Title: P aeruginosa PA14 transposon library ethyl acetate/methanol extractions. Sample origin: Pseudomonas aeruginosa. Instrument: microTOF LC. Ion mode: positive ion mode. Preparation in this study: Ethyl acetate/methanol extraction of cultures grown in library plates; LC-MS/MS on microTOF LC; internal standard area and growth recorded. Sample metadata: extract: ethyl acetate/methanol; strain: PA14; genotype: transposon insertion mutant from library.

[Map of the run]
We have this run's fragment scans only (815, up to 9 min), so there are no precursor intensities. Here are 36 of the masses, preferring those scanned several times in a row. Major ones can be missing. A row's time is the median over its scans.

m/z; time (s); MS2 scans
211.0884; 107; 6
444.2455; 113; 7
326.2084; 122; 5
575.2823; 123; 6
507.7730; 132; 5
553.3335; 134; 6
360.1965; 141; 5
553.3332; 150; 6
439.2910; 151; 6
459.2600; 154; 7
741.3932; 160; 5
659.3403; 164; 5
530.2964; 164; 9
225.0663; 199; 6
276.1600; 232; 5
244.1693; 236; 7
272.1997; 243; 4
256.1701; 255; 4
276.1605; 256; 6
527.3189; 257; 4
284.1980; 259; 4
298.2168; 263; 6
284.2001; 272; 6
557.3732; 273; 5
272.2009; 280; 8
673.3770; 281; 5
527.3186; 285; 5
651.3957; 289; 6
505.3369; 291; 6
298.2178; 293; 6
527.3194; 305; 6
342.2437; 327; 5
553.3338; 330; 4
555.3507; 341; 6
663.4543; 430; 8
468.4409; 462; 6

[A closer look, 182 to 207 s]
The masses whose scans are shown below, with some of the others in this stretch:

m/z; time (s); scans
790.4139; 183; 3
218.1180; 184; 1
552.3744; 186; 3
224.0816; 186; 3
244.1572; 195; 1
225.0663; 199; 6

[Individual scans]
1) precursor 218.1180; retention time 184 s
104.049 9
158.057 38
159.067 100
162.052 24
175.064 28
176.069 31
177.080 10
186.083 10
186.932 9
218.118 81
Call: The ion is C13H16NO2+. Estimated probability 0.96.
Chance of each structure for C13H15NO2 [M+H]+:
  5-(propoxymethyl)quinolin-8-ol, CCCOCc1ccc(O)c2ncccc12: 0.05
  3-butyl-4-hydroxyquinolin-2(1H)-one, CCCCc1c(O)c2ccccc2[nH]c1=O: 0.04
  3-butyl-2-hydroxyisoquinolin-1-one, CCCCc1cc2ccccc2c(=O)n1O: 0.03
  none of these: 0.88
Peak formulas, by exact mass:
  218.118 = C13H16NO2+ (precursor)
  176.069 = C10H10NO2+ loss of C3H6
  104.049 = C7H6N+

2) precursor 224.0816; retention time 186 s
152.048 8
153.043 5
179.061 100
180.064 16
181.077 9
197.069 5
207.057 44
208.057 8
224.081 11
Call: phenazine-1-carboxamide, NC(=O)c1cccc2nc3ccccc3nc12; C13H9N3O, [M+H]+. No standard was run. Estimated probability 0.94.
Chance of each structure for C13H9N3O [M+H]+:
  phenazine-1-carboxamide, NC(=O)c1cccc2nc3ccccc3nc12: 0.94
  none of these: 0.06
Peak formulas, by exact mass:
  224.081 = C13H10N3O+ (precursor)
  207.057 = C13H7N2O+ loss of NH3
  197.069 = C12H9N2O+ loss of HCN
  181.077 = C12H9N2+ loss of HNCO
  179.061 = C12H7N2+ loss of CH3NO
  152.048 = C11H6N+ loss of C2H4N2O

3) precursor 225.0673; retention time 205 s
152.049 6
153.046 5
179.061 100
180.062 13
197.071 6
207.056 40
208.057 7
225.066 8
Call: phenazine-1-carboxylic acid, O=C(O)c1cccc2nc3ccccc3nc12; C13H8N2O2, [M+H]+. No standard was run. Estimated probability 0.96. Class: Diazanaphthalenes.
Chance of each structure for C13H8N2O2 [M+H]+:
  phenazine-1-carboxylic acid, O=C(O)c1cccc2nc3ccccc3nc12: 0.96
  none of these: 0.04
Peak formulas, by exact mass:
  225.066 = C13H9N2O2+ (precursor)
  207.056 = C13H7N2O+ loss of H2O
  197.071 = C12H9N2O+ loss of CO
  179.061 = C12H7N2+ loss of CH2O2
  152.049 = C11H6N+ loss of C2H3NO2

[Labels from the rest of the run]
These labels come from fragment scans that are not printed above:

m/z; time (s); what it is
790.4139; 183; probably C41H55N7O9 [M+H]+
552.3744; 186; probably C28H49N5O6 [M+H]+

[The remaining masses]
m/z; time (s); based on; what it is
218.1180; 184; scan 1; C13H16NO2+
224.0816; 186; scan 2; phenazine-1-carboxamide, C13H9N3O [M+H]+
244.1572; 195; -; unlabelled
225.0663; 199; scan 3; phenazine-1-carboxylic acid, C13H8N2O2 [M+H]+